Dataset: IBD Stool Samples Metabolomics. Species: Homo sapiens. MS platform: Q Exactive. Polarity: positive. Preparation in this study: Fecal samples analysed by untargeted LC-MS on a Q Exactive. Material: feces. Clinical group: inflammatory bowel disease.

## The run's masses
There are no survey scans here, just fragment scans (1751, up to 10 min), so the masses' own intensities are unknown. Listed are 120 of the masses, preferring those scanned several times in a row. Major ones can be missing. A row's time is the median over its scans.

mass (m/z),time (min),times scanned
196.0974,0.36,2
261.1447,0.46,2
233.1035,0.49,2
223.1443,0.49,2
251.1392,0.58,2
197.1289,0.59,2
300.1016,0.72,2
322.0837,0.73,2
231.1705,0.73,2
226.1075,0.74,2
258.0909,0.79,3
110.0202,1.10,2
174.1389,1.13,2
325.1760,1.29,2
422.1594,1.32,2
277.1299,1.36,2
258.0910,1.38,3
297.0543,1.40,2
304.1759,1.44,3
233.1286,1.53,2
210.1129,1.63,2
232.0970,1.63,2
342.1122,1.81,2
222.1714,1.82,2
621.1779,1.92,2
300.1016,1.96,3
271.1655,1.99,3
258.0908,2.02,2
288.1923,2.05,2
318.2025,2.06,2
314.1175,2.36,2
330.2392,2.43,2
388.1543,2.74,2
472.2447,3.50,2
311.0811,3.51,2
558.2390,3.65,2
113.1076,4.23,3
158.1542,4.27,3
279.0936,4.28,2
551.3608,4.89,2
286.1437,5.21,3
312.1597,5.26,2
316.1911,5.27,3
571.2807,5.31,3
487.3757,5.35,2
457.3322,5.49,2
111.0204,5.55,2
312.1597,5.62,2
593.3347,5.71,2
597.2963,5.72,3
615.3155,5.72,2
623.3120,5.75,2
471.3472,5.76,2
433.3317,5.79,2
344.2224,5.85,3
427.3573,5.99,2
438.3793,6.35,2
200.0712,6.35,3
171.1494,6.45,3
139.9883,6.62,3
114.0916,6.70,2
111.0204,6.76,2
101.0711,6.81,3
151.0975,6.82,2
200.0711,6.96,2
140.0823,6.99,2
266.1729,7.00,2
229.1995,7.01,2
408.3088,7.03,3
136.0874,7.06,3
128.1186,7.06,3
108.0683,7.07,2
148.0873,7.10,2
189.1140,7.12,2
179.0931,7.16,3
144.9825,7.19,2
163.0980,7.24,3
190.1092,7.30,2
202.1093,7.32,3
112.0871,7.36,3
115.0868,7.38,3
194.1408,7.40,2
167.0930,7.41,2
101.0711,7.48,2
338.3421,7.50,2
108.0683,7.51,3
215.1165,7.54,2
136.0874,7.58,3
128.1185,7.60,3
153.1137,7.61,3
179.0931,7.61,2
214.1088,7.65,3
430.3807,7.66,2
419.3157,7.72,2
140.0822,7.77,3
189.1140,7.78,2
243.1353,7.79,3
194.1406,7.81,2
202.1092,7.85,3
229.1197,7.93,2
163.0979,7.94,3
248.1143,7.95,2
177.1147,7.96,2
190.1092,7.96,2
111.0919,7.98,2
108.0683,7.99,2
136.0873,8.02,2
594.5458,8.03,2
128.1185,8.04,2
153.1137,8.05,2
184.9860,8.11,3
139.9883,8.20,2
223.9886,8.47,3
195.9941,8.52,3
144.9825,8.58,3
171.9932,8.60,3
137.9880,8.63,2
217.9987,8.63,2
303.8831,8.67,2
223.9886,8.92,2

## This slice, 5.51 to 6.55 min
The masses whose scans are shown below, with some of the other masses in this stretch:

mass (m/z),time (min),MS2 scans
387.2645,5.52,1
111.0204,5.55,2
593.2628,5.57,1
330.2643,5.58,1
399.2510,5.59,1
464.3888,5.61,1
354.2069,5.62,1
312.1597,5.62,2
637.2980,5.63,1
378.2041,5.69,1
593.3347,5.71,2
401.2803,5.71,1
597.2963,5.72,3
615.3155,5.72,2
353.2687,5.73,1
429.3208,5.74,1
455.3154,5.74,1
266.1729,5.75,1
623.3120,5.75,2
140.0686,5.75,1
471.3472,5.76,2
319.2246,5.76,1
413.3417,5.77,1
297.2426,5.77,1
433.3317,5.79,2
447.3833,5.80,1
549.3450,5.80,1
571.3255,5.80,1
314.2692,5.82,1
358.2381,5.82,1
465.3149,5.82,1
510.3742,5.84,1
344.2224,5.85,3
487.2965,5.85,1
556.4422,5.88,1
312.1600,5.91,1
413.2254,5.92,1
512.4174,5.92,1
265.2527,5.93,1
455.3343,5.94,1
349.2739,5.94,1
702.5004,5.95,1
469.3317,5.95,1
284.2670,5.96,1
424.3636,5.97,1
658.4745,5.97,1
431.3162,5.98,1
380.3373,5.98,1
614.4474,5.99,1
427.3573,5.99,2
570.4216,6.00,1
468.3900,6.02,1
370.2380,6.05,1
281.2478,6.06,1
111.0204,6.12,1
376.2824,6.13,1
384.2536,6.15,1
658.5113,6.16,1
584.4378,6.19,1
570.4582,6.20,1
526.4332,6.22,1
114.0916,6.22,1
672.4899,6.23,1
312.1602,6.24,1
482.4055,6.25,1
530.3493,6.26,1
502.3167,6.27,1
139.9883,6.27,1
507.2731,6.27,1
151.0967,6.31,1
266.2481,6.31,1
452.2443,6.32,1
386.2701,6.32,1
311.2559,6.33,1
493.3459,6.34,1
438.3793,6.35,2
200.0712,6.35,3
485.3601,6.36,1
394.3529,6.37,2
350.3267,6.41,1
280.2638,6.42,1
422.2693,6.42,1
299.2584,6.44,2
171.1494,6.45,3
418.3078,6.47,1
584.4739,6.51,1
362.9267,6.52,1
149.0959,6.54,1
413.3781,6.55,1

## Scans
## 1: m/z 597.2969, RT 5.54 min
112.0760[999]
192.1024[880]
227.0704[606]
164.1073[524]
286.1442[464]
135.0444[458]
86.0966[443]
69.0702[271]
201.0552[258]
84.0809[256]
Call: C36H41N2O6+; most likely C36H40N2O6 as [M+H]+. No structure assigned. Confidence 0.98. Likely class: Benzodioxoles.
Peak assignments:
m/z 286.1442 C17H20NO3+
m/z 227.0704 C14H11O3+
m/z 201.0552 C12H9O3+
m/z 192.1024 C11H14NO2+
m/z 164.1073 C10H14NO+
m/z 135.0444 C8H7O2+
m/z 112.0760 C6H10NO+
m/z 86.0966 C5H12N+
m/z 84.0809 C5H10N+
m/z 69.0702 C5H9+

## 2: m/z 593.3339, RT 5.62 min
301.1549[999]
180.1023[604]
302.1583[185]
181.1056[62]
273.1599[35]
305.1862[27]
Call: Composition C33H45N4O6+; not identified further. Confidence 1.00. Likely class: Tetrapyrroles and derivatives.
Peak assignments:
m/z 301.1549 C17H21N2O3+
m/z 180.1023 C10H14NO2+

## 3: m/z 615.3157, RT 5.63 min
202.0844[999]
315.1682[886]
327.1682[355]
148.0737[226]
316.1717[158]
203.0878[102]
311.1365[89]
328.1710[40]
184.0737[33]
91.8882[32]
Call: C33H44N4NaO6+; most likely C33H44N4O6 as [M+Na]+. No structure assigned. Confidence 0.97. Likely class: Tetrapyrroles and derivatives.
Peak assignments:
m/z 327.1682 C17H24N2NaO3+
m/z 315.1682 C16H24N2NaO3+
m/z 202.0844 C10H13NNaO2+
m/z 148.0737 C7H11NNaO+
Candidates for C33H44N4O6 [M+Na]+, with the chance of each:
C=CC1=C(C)C(Cc2[nH]c(CC3=C(CCC(=O)O)C(C)C(=CC4NC(=O)C(C)C4CC)N3)c(CCC(=O)O)c2C)NC1=O (0.14)
not listed (0.86)

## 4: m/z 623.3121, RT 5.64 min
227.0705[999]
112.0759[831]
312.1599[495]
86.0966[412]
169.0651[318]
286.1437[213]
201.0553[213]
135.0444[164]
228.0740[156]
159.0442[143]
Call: Composition C38H43N2O6+; not identified further. Confidence 0.99. Likely class: Benzodioxoles.
Peak assignments:
m/z 312.1599 C19H22NO3+
m/z 286.1437 C17H20NO3+
m/z 227.0705 C14H11O3+
m/z 201.0553 C12H9O3+
m/z 169.0651 C12H9O+
m/z 159.0442 C10H7O2+
m/z 135.0444 C8H7O2+
m/z 112.0759 C6H10NO+
m/z 86.0966 C5H12N+

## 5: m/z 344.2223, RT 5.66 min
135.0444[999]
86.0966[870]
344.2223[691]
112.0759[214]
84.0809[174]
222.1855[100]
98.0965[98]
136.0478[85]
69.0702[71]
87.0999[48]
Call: Piperolein B, C21H29NO3, [M+H]+, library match (level 2). SMILES O=C(CCCCCCC=Cc1ccc2c(c1)OCO2)N1CCCCC1. (Organoheterocyclic compounds > Benzodioxoles).
Peak assignments:
m/z 344.2223 C21H30NO3+ (precursor)
m/z 222.1855 C14H24NO+ (*C=CCCCCCCC(=O)N1CCCCC1)
m/z 135.0444 C8H7O2+
m/z 112.0759 C6H10NO+ (*C(=O)N1CCCCC1)
m/z 98.0965 C6H12N+
m/z 86.0966 C5H12N+ (*N1CCCCC1)
m/z 84.0809 C5H10N+ tetrahydropyridinium (piperidine type)
m/z 69.0702 C5H9+

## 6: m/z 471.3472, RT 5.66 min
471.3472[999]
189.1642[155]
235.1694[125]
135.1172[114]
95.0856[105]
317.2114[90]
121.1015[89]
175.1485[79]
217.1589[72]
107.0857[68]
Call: Putatively enoxolone (C30H46O4, [M+H]+): CC1(C(=O)O)CCC2(C)CCC3(C)C(=CC(=O)C4C5(C)CCC(O)C(C)(C)C5CCC43C)C2C1 The spectrum does not separate it from CC1(C(=O)O)CCC2(C)CCC3(C)C(=C2C1)CC(=O)C1C2(C)CCC(O)C(C)(C)C2CCC13C. Class: Prenol lipids.
Peak assignments:
m/z 471.3472 C30H47O4+ (precursor)
m/z 317.2114 C20H29O3+
m/z 235.1694 C15H23O2+
m/z 217.1589 C15H21O+
m/z 189.1642 C14H21+
m/z 175.1485 C13H19+
m/z 135.1172 C10H15+
m/z 121.1015 C9H13+
m/z 107.0857 C8H11+
m/z 95.0856 C7H11+

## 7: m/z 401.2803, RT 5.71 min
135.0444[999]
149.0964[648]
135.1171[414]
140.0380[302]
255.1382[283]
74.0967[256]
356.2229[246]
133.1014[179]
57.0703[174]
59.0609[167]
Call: C24H37N2O3+; most likely C24H36N2O3 as [M+H]+. No structure assigned. Confidence 0.80.
Peak assignments:
m/z 356.2229 C22H30NO3+ (C2H7N lost)
m/z 255.1382 C17H19O2+
m/z 149.0964 C10H13O+
m/z 135.1171 C10H15+
m/z 135.0444 C8H7O2+
m/z 133.1014 C10H13+
m/z 74.0967 C4H12N+
m/z 59.0609 C2H7N2+
m/z 57.0703 C4H9+

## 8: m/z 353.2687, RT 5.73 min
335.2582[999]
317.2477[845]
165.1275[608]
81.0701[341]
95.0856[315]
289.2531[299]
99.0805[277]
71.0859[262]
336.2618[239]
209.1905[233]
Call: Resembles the [M+H]+ spectrum of FA 18:2;O (m/z 297.2424); the precursor differs by +C3H4O. Ion C21H37O4+, neutral C21H36O4. The link is tentative.
Peak assignments:
m/z 335.2582 C21H35O3+ (H2O lost)
m/z 317.2477 C21H33O2+ (2 H2O lost)
m/z 289.2531 C20H33O+ (CH2O2 + H2O lost)
m/z 165.1275 C11H17O+
m/z 99.0805 C6H11O+
m/z 95.0856 C7H11+
m/z 81.0701 C6H9+
m/z 71.0859 C5H11+

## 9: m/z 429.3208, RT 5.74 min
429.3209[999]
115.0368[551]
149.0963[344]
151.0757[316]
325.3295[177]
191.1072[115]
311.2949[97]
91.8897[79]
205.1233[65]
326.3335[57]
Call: Tentative composition C22H46NaO6+. This scan alone may not settle the call. Confidence 0.62.
Peak assignments:
m/z 429.3209 C22H46NaO6+ (precursor)
m/z 311.2949 C20H39O2+
m/z 151.0757 C9H11O2+
m/z 149.0963 C10H13O+
m/z 115.0368 C3H8NaO3+

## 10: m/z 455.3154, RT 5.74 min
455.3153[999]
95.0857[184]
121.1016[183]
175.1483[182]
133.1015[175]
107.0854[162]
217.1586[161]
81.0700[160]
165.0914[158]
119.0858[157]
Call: Tentative composition C29H43O4+. This spectrum alone may not be enough to confirm it. Confidence 0.65.
Peak assignments:
m/z 455.3153 C29H43O4+ (precursor)
m/z 217.1586 C15H21O+
m/z 175.1483 C13H19+
m/z 165.0914 C10H13O2+
m/z 133.1015 C10H13+
m/z 121.1016 C9H13+
m/z 119.0858 C9H11+
m/z 107.0854 C8H11+
m/z 95.0857 C7H11+
m/z 81.0700 C6H9+

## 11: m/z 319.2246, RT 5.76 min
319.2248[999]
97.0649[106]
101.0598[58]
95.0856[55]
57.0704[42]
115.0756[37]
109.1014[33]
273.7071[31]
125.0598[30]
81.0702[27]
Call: Likely the lipid FA 18:2;O (C18H32O3, [M+Na]+). This ion alone may not settle the call. Confidence 0.82.
Peak assignments:
m/z 319.2248 C18H32NaO3+ (precursor)
m/z 125.0598 C7H9O2+
m/z 115.0756 C6H11O2+
m/z 109.1014 C8H13+
m/z 101.0598 C5H9O2+
m/z 97.0649 C6H9O+
m/z 95.0856 C7H11+
m/z 81.0702 C6H9+
m/z 57.0704 C4H9+

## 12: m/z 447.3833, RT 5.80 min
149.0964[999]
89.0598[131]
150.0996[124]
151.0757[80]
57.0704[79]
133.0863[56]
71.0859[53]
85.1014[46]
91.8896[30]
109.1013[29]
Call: Formula only (level 4): ion C29H51O3+; adduct uncertain.
Peak assignments:
m/z 151.0757 C9H11O2+
m/z 149.0964 C10H13O+
m/z 85.1014 C6H13+
m/z 71.0859 C5H11+
m/z 57.0704 C4H9+

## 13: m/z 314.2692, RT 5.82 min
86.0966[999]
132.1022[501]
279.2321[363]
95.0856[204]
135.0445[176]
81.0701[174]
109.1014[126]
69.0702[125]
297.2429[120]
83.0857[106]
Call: Appears at about the same time as scan 11, and the two masses fit one molecule, C18H32O3, as [M+Na]+ there and [M+NH4]+ here. The ion is then C18H36NO3+.
Peak assignments:
m/z 297.2429 C18H33O3+ (NH3 lost)
m/z 279.2321 C18H31O2+ (H2O + NH3 lost)
m/z 109.1014 C8H13+
m/z 95.0856 C7H11+
m/z 83.0857 C6H11+
m/z 81.0701 C6H9+
m/z 69.0702 C5H9+

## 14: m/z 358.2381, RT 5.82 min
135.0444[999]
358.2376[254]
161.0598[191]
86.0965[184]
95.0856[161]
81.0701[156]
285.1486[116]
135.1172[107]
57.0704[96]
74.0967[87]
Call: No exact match. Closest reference: guineensine, CC(C)CNC(=O)C=CC=CCCCCCCC=Cc1ccc2c(c1)OCO2 ([M+H]+ 384.2533), shifted by -26.0157 (-C2H2). Ion C22H32NO3+, neutral C22H31NO3. The scaffold is a hypothesis.
Peak assignments:
m/z 358.2376 C22H32NO3+ (precursor)
m/z 285.1486 C18H21O3+ (C4H11N lost)
m/z 161.0598 C10H9O2+
m/z 135.0444 C8H7O2+
m/z 95.0856 C7H11+
m/z 86.0965 C5H12N+
m/z 81.0701 C6H9+
m/z 74.0967 C4H12N+
m/z 57.0704 C4H9+

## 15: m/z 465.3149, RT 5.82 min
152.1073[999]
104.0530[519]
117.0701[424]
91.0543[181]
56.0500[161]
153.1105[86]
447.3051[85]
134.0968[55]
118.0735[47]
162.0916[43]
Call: Tentative composition C26H45N2O3S+. Confidence 0.61.
Peak assignments:
m/z 447.3051 C26H43N2O2S+ (H2O lost)
m/z 162.0916 C10H12NO+
m/z 152.1073 C9H14NO+
m/z 134.0968 C9H12N+
m/z 117.0701 C9H9+
m/z 104.0530 C4H10NS+
m/z 91.0543 C7H7+
m/z 56.0500 C3H6N+

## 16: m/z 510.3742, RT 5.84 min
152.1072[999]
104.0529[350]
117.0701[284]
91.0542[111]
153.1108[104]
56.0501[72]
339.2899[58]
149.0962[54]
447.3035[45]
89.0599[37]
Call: Low-mass fragments fit 152.1072 C9H14NO+, 149.0962 C10H13O+, 117.0701 C9H9+, 91.0542 C7H7+, 56.0501 C3H6N+.

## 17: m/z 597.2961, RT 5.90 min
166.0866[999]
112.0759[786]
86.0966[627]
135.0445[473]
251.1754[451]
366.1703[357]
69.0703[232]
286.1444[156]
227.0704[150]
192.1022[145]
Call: [M+H]+ of C36H40N2O6; a weak lead is O=C(C1C(C=CC=Cc2ccc3c(c2)OCO3)C(C=Cc2ccc3c(c2)OCO3)C1C(=O)N1CCCCC1)N1CCCCC1 or something close to it. Confidence 0.52. Likely class: Benzodioxoles.
Peak assignments:
m/z 366.1703 C22H24NO4+
m/z 286.1444 C17H20NO3+
m/z 251.1754 C14H23N2O2+
m/z 227.0704 C14H11O3+
m/z 192.1022 C11H14NO2+
m/z 166.0866 C9H12NO2+
m/z 135.0445 C8H7O2+
m/z 112.0759 C6H10NO+
m/z 86.0966 C5H12N+
m/z 69.0703 C5H9+
Candidates for C36H40N2O6 [M+H]+, with the chance of each:
O=C(C1C(C=CC=Cc2ccc3c(c2)OCO3)C(C=Cc2ccc3c(c2)OCO3)C1C(=O)N1CCCCC1)N1CCCCC1 (0.35)
O=C(C=CC1C(C=Cc2ccc3c(c2)OCO3)C(C=Cc2ccc3c(c2)OCO3)C1C(=O)N1CCCCC1)N1CCCCC1 (0.03)
not listed (0.62)

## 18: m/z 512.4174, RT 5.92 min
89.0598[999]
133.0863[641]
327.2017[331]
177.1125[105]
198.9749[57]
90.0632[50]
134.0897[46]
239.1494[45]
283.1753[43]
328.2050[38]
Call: C26H58NO8+; most likely C26H54O8 as [M+NH4]+. No structure assigned. Confidence 0.95. Likely class: Organooxygen compounds.
Peak assignments:
m/z 327.2017 C14H31O8+
m/z 283.1753 C12H27O7+
m/z 239.1494 C10H23O6+
m/z 177.1125 C8H17O4+
m/z 133.0863 C6H13O3+
m/z 89.0598 C4H9O2+

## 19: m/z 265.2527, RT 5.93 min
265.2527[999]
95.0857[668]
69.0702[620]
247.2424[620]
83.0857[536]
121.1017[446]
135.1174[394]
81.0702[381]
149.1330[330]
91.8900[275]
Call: Composition C18H33O+; not identified further. Confidence 1.00. Likely class: Fatty Acyls.
Peak assignments:
m/z 265.2527 C18H33O+ (precursor)
m/z 247.2424 C18H31+ (H2O lost)
m/z 149.1330 C11H17+
m/z 135.1174 C10H15+
m/z 121.1017 C9H13+
m/z 95.0857 C7H11+
m/z 83.0857 C6H11+
m/z 81.0702 C6H9+
m/z 69.0702 C5H9+

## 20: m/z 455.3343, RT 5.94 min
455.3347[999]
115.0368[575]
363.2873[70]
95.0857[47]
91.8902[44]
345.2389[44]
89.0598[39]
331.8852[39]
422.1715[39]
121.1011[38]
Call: C24H48NaO6+; most likely C24H48O6 as [M+Na]+. No structure assigned. Confidence 0.93.
Peak assignments:
m/z 455.3347 C24H48NaO6+ (precursor)
m/z 363.2873 C21H40NaO3+ (C3H8O3 lost)
m/z 121.1011 C9H13+
m/z 115.0368 C3H8NaO3+
m/z 95.0857 C7H11+

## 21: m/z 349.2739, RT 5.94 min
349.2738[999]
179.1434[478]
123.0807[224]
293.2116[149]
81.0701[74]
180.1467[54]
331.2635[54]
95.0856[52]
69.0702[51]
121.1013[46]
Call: Composition C22H37O3+; not identified further. Confidence 0.97.
Peak assignments:
m/z 349.2738 C22H37O3+ (precursor)
m/z 331.2635 C22H35O2+ (H2O lost)
m/z 293.2116 C18H29O3+ (C4H8 lost)
m/z 179.1434 C12H19O+
m/z 123.0807 C8H11O+
m/z 121.1013 C9H13+
m/z 95.0856 C7H11+
m/z 81.0701 C6H9+
m/z 69.0702 C5H9+

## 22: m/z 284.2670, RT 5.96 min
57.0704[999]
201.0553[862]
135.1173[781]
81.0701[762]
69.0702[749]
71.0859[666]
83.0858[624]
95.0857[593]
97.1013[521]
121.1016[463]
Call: Tentative composition C18H35O2+. The selected precursor is its M+1 isotope peak. Confidence 0.60.

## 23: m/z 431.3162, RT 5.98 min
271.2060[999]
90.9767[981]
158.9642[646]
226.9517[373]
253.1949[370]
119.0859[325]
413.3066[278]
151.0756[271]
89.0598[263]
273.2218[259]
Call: C27H43O4+; most likely C27H42O4 as [M+H]+. No structure assigned. Confidence 0.97.
Peak assignments:
m/z 413.3066 C27H41O3+ (H2O lost)
m/z 273.2218 C19H29O+
m/z 271.2060 C19H27O+
m/z 253.1949 C19H25+
m/z 151.0756 C9H11O2+
m/z 119.0859 C9H11+

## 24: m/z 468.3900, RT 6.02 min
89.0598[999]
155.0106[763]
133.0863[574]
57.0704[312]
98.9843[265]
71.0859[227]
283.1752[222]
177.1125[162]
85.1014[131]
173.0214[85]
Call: C24H54NO7+; most likely C24H50O7 as [M+NH4]+. No structure assigned. Confidence 0.82. Likely class: Organooxygen compounds.
Peak assignments:
m/z 283.1752 C12H27O7+
m/z 85.1014 C6H13+
m/z 71.0859 C5H11+
m/z 57.0704 C4H9+
Candidates for C24H50O7 [M+NH4]+, with the chance of each:
Hexaethylene glycol monododecyl ether, CCCCCCCCCCCCOCCOCCOCCOCCOCCOCCO (0.16)
CCCCCCCC(CCCC)OCCOCCOCCOCCOCCOCCO (0.06)
CCCCCCCCCCC(C)OCCOCCOCCOCCOCCOCCO (in silico) (0.05)
not listed (0.73)

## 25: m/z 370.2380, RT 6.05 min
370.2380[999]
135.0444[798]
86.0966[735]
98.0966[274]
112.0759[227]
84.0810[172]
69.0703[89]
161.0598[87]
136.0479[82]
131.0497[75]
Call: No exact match. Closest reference: Piperolein B, O=C(CCCCCCC=Cc1ccc2c(c1)OCO2)N1CCCCC1 ([M+H]+ 344.2220), shifted by +26.0157 (+C2H2). So [M+H]+ of C23H31NO3. Suggests C2H2 more (two carbons and a double bond). Treat the relationship as a lead only.
Peak assignments:
m/z 370.2380 C23H32NO3+ (precursor)
m/z 161.0598 C10H9O2+
m/z 135.0444 C8H7O2+
m/z 131.0497 C9H7O+
m/z 112.0759 C6H10NO+
m/z 98.0966 C6H12N+
m/z 86.0966 C5H12N+
m/z 84.0810 C5H10N+
m/z 69.0703 C5H9+

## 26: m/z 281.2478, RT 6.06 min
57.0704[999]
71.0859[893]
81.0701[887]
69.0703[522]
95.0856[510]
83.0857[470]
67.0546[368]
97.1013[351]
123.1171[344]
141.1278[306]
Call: Composition C18H33O2+; not identified further. Confidence 1.00. Likely class: Fatty Acyls.
Peak assignments:
m/z 141.1278 C9H17O+
m/z 123.1171 C9H15+
m/z 97.1013 C7H13+
m/z 95.0856 C7H11+
m/z 83.0857 C6H11+
m/z 81.0701 C6H9+
m/z 71.0859 C5H11+
m/z 69.0703 C5H9+
m/z 67.0546 C5H7+
m/z 57.0704 C4H9+

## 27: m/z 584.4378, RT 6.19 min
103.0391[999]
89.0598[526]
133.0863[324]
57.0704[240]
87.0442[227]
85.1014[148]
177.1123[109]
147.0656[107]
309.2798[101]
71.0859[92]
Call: C29H62NO10+; most likely C29H58O10 as [M+NH4]+. No structure assigned. Confidence 0.93. Likely class: Carboxylic acids and derivatives.
Peak assignments:
m/z 309.2798 C20H37O2+
m/z 177.1123 C8H17O4+
m/z 147.0656 C6H11O4+
m/z 133.0863 C6H13O3+
m/z 103.0391 C4H7O3+
m/z 89.0598 C4H9O2+
m/z 87.0442 C4H7O2+
m/z 85.1014 C6H13+
m/z 71.0859 C5H11+
m/z 57.0704 C4H9+
Candidates for C29H58O10 [M+NH4]+, with the chance of each:
CCCCCCCCCCCCCOCCOCCOCCOCCOCCOCCOCCOCC(=O)O (0.23)
not listed (0.77)

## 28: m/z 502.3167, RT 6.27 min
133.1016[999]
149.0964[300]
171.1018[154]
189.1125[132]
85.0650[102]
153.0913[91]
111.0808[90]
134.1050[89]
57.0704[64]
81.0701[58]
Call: Level 3: C29H40O6 | [M+NH4]+ | CCCc1ccc(C2OC(C(O)CO)C3OC(c4ccc(CCC)cc4)OC(CCC)C3O2)cc1 or isomer. Belongs to Benzenoids > Benzene and substituted derivatives.
Peak assignments:
m/z 189.1125 C9H17O4+
m/z 171.1018 C9H15O3+
m/z 153.0913 C9H13O2+
m/z 149.0964 C10H13O+
m/z 133.1016 C10H13+
m/z 85.0650 C5H9O+

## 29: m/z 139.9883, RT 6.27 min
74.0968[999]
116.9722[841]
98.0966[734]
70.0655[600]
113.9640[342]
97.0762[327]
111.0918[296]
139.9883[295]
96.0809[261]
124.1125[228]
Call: Likely inorganic or metal-containing ion. This scan alone may not settle the call. Confidence 0.78.

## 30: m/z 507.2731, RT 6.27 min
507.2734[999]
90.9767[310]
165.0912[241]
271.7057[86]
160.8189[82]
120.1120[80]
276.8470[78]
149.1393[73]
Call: Comes out with scan 28, and the two masses fit one molecule, C29H40O6, as [M+NH4]+ there and [M+Na]+ here. The ion is then C29H40NaO6+.

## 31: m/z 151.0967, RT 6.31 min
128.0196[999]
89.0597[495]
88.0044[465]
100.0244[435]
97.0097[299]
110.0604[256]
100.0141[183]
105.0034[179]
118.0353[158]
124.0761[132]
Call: Composition C6H15O4+; not identified further. Some main peaks are unassigned, so the spectrum may be mixed.

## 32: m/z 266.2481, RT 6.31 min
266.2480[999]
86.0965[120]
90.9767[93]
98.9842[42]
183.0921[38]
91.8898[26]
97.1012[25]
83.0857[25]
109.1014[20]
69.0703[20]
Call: Low-mass fragments fit 109.1014 C8H13+, 97.1012 C7H13+, 86.0965 C5H12N+, 83.0857 C6H11+, 69.0703 C5H9+. Commonly read as 86.0965 (leucine or isoleucine immonium), though other structures fit.

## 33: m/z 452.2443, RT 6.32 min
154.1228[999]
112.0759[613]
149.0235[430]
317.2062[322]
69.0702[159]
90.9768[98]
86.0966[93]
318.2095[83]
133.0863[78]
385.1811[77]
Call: Formula candidates: C27H34NO5+ 0.16. Low-mass fragments fit 154.1228 C9H16NO+, 133.0863 C6H13O3+, 112.0759 C6H10NO+, 86.0966 C5H12N+, 69.0702 C5H9+.

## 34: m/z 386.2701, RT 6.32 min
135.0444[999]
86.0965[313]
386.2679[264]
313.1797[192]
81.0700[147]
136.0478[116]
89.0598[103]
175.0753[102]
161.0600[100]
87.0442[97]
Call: [M+H]+ of C24H35NO3; a weak lead is CC(C)CNC(=O)C=CCCCCCCCCC=Cc1ccc2c(c1)OCO2 or something close to it. Confidence 0.52. Likely class: Benzodioxoles.
Peak assignments:
m/z 386.2679 C24H36NO3+ (precursor)
m/z 313.1797 C20H25O3+ (C4H11N lost)
m/z 175.0753 C11H11O2+
m/z 161.0600 C10H9O2+
m/z 135.0444 C8H7O2+
m/z 87.0442 C4H7O2+
m/z 86.0965 C5H12N+
m/z 81.0700 C6H9+

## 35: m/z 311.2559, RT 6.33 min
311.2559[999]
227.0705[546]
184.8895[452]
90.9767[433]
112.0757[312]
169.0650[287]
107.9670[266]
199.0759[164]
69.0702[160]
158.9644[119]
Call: Composition C17H36NaO3+; not identified further. This ion alone may not settle the call. Some main peaks are unassigned, so the spectrum may be mixed.

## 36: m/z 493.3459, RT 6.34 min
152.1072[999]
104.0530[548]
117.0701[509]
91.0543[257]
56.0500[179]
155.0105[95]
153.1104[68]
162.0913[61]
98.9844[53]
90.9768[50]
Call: Formula candidates: C28H49N2O3S+ 0.82. Top candidate: [M+H]+ of C28H48N2O3S. Under C28H49N2O3S+: assigned product ions: 162.0913 C10H12NO+, 152.1072 C9H14NO+, 117.0701 C9H9+, 104.0530 C4H10NS+, 91.0543 C7H7+, 56.0500 C3H6N+.

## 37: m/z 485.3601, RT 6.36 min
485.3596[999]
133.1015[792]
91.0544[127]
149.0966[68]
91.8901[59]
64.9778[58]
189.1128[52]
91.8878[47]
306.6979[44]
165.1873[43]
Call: C29H50NaO4+; most likely C29H50O4 as [M+Na]+. No structure assigned. Confidence 0.89. Likely class: Prenol lipids. This ion alone may not settle the call.
Peak assignments:
m/z 485.3596 C29H50NaO4+ (precursor)
m/z 189.1128 C9H17O4+
m/z 149.0966 C10H13O+
m/z 133.1015 C10H13+
m/z 91.0544 C7H7+

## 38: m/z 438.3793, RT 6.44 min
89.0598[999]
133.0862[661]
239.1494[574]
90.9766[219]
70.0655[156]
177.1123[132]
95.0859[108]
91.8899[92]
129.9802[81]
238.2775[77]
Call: C23H52NO6+; most likely C23H48O6 as [M+NH4]+. No structure assigned. Confidence 0.86. Likely class: Organooxygen compounds.
Peak assignments:
m/z 239.1494 C10H23O6+
m/z 95.0859 C7H11+
Candidates for C23H48O6 [M+NH4]+, with the chance of each:
2-[2-[2-[2-(2-tridecoxyethoxy)ethoxy]ethoxy]ethoxy]ethanol, CCCCCCCCCCCCCOCCOCCOCCOCCOCCO (0.13)
CCCCCCCCCCCC(C)OCCOCCOCCOCCOCCO (in silico) (0.08)
CCCCCCCC(CCCCC)OCCOCCOCCOCCOCCO (0.03)
not listed (0.76)

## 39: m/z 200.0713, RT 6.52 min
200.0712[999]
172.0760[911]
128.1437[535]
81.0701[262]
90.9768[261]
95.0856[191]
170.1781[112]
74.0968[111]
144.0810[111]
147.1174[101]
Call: Losses from the precursor: CO to 172.0760. Low-mass fragments fit 144.0810 C10H10N+.

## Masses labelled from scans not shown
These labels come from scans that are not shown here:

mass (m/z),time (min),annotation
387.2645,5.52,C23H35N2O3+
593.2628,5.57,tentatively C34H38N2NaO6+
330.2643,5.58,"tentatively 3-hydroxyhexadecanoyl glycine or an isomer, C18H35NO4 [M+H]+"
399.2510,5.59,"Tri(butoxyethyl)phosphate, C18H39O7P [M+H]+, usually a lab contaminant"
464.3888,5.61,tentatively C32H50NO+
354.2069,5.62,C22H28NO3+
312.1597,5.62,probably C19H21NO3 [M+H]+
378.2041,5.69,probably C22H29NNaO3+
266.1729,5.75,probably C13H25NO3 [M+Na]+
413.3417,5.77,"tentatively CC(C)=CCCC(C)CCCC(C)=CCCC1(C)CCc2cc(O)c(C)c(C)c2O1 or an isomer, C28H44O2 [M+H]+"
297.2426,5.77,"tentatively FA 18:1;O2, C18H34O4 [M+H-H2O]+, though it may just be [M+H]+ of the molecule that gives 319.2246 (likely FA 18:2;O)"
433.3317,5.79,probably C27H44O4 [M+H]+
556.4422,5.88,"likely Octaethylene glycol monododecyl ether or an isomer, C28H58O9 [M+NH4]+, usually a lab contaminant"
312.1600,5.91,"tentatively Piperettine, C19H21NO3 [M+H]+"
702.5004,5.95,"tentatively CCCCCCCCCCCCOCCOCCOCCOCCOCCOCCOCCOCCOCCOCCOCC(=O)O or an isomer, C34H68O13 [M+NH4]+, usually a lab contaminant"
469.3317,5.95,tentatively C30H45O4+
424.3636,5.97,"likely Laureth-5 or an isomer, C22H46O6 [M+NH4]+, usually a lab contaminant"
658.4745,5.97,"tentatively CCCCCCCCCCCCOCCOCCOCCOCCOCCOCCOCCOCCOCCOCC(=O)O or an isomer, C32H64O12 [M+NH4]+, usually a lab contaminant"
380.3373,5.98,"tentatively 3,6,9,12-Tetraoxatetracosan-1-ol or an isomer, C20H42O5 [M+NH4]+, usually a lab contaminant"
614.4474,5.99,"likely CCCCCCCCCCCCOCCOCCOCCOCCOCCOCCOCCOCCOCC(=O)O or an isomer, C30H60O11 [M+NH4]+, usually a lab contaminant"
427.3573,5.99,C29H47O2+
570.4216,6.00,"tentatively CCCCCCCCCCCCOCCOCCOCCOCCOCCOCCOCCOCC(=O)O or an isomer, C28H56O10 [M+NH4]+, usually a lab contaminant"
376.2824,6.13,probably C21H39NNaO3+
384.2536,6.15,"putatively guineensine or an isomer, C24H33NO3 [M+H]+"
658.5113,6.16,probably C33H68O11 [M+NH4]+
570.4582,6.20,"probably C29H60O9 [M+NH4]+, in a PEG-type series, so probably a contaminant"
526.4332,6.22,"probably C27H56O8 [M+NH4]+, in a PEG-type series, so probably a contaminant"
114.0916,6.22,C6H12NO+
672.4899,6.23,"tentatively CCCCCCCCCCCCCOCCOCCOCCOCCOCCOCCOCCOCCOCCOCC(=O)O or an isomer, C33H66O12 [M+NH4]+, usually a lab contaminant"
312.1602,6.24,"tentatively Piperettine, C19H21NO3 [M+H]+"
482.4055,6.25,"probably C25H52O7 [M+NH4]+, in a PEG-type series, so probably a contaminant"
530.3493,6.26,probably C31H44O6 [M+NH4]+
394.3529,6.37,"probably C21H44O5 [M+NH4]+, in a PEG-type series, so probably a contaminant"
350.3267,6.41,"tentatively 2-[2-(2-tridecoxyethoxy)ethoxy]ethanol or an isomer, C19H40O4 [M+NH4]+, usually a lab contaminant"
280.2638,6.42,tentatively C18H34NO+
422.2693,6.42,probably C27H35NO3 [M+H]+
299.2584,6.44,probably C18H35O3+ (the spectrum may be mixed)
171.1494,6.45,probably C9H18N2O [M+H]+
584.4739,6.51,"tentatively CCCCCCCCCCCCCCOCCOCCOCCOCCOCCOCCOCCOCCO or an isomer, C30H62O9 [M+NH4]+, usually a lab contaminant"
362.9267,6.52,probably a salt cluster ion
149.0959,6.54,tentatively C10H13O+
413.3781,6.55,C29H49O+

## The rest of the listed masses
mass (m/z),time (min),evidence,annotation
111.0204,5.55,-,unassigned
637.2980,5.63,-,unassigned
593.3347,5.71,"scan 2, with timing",probably [M+H]+ of the molecule that gives 615.3155 (C33H44N4O6)
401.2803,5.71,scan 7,probably C24H36N2O3 [M+H]+
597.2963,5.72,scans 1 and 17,"tentatively O=C(C1C(C=CC=Cc2ccc3c(c2)OCO3)C(C=Cc2ccc3c(c2)OCO3)C1C(=O)N1CCCCC1)N1CCCCC1 or an isomer, C36H40N2O6 [M+H]+"
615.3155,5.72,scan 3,probably C33H44N4O6 [M+Na]+
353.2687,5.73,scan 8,probably C21H36O4 [M+H]+
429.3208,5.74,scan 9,tentatively C22H46NaO6+
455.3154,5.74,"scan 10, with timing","tentatively C29H43O4+, though it may just be [M+Na]+ of the molecule that gives 433.3317 (C27H44O4)"
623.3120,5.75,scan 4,C38H43N2O6+
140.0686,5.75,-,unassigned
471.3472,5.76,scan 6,"putatively enoxolone or an isomer, C30H46O4 [M+H]+"
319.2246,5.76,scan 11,"likely FA 18:2;O, C18H32O3 [M+Na]+"
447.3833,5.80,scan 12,C29H51O3+
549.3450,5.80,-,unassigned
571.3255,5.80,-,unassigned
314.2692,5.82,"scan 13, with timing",probably [M+NH4]+ of the molecule that gives 319.2246 (likely FA 18:2;O)
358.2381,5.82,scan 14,probably C22H31NO3 [M+H]+
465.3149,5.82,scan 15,tentatively C26H45N2O3S+
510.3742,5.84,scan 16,unassigned
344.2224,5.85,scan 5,"putatively Piperolein B, C21H29NO3 [M+H]+"
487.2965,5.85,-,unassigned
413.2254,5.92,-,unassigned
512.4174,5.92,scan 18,"probably C26H54O8 [M+NH4]+, in a PEG-type series, so probably a contaminant"
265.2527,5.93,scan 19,C18H33O+
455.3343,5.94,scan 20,probably C24H48O6 [M+Na]+
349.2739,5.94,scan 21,C22H37O3+
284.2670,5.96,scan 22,perhaps an isotope peak of C18H35O2+
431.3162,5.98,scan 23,probably C27H42O4 [M+H]+
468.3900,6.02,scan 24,"probably C24H50O7 [M+NH4]+, in a PEG-type series, so probably a contaminant"
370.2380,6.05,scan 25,probably C23H31NO3 [M+H]+
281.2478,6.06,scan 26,C18H33O2+
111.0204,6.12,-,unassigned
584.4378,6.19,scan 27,probably C29H58O10 [M+NH4]+
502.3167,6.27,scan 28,"tentatively CCCc1ccc(C2OC(C(O)CO)C3OC(c4ccc(CCC)cc4)OC(CCC)C3O2)cc1 or an isomer, C29H40O6 [M+NH4]+"
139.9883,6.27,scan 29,probably an inorganic or metal-containing ion
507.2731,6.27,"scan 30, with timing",probably [M+Na]+ of the molecule that gives 502.3167 (C29H40O6)
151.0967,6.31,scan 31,probably C6H15O4+ (the spectrum may be mixed)
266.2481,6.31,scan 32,unassigned
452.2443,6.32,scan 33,unassigned
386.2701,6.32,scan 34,"tentatively CC(C)CNC(=O)C=CCCCCCCCCC=Cc1ccc2c(c1)OCO2 or an isomer, C24H35NO3 [M+H]+"
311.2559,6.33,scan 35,probably C17H36NaO3+ (the spectrum may be mixed)
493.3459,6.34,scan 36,unassigned
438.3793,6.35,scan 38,"probably C23H48O6 [M+NH4]+, in a PEG-type series, so probably a contaminant"
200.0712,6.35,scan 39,unassigned
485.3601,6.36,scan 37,probably C29H50O4 [M+Na]+
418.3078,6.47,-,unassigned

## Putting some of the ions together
- At 5.72 min, 2 masses probably come from one molecule, C33H44N4O6: 615.3155 [M+Na]+ and 593.3347 [M+H]+.
- At 5.76 min, 2 masses probably come from one molecule, likely FA 18:2;O (C18H32O3): 319.2246 [M+Na]+ and 314.2692 [M+NH4]+.
- At 6.27 min, 2 masses probably come from one molecule, tentatively CCCc1ccc(C2OC(C(O)CO)C3OC(c4ccc(CCC)cc4)OC(CCC)C3O2)cc1 or an isomer (C29H40O6): 502.3167 [M+NH4]+ and 507.2731 [M+Na]+.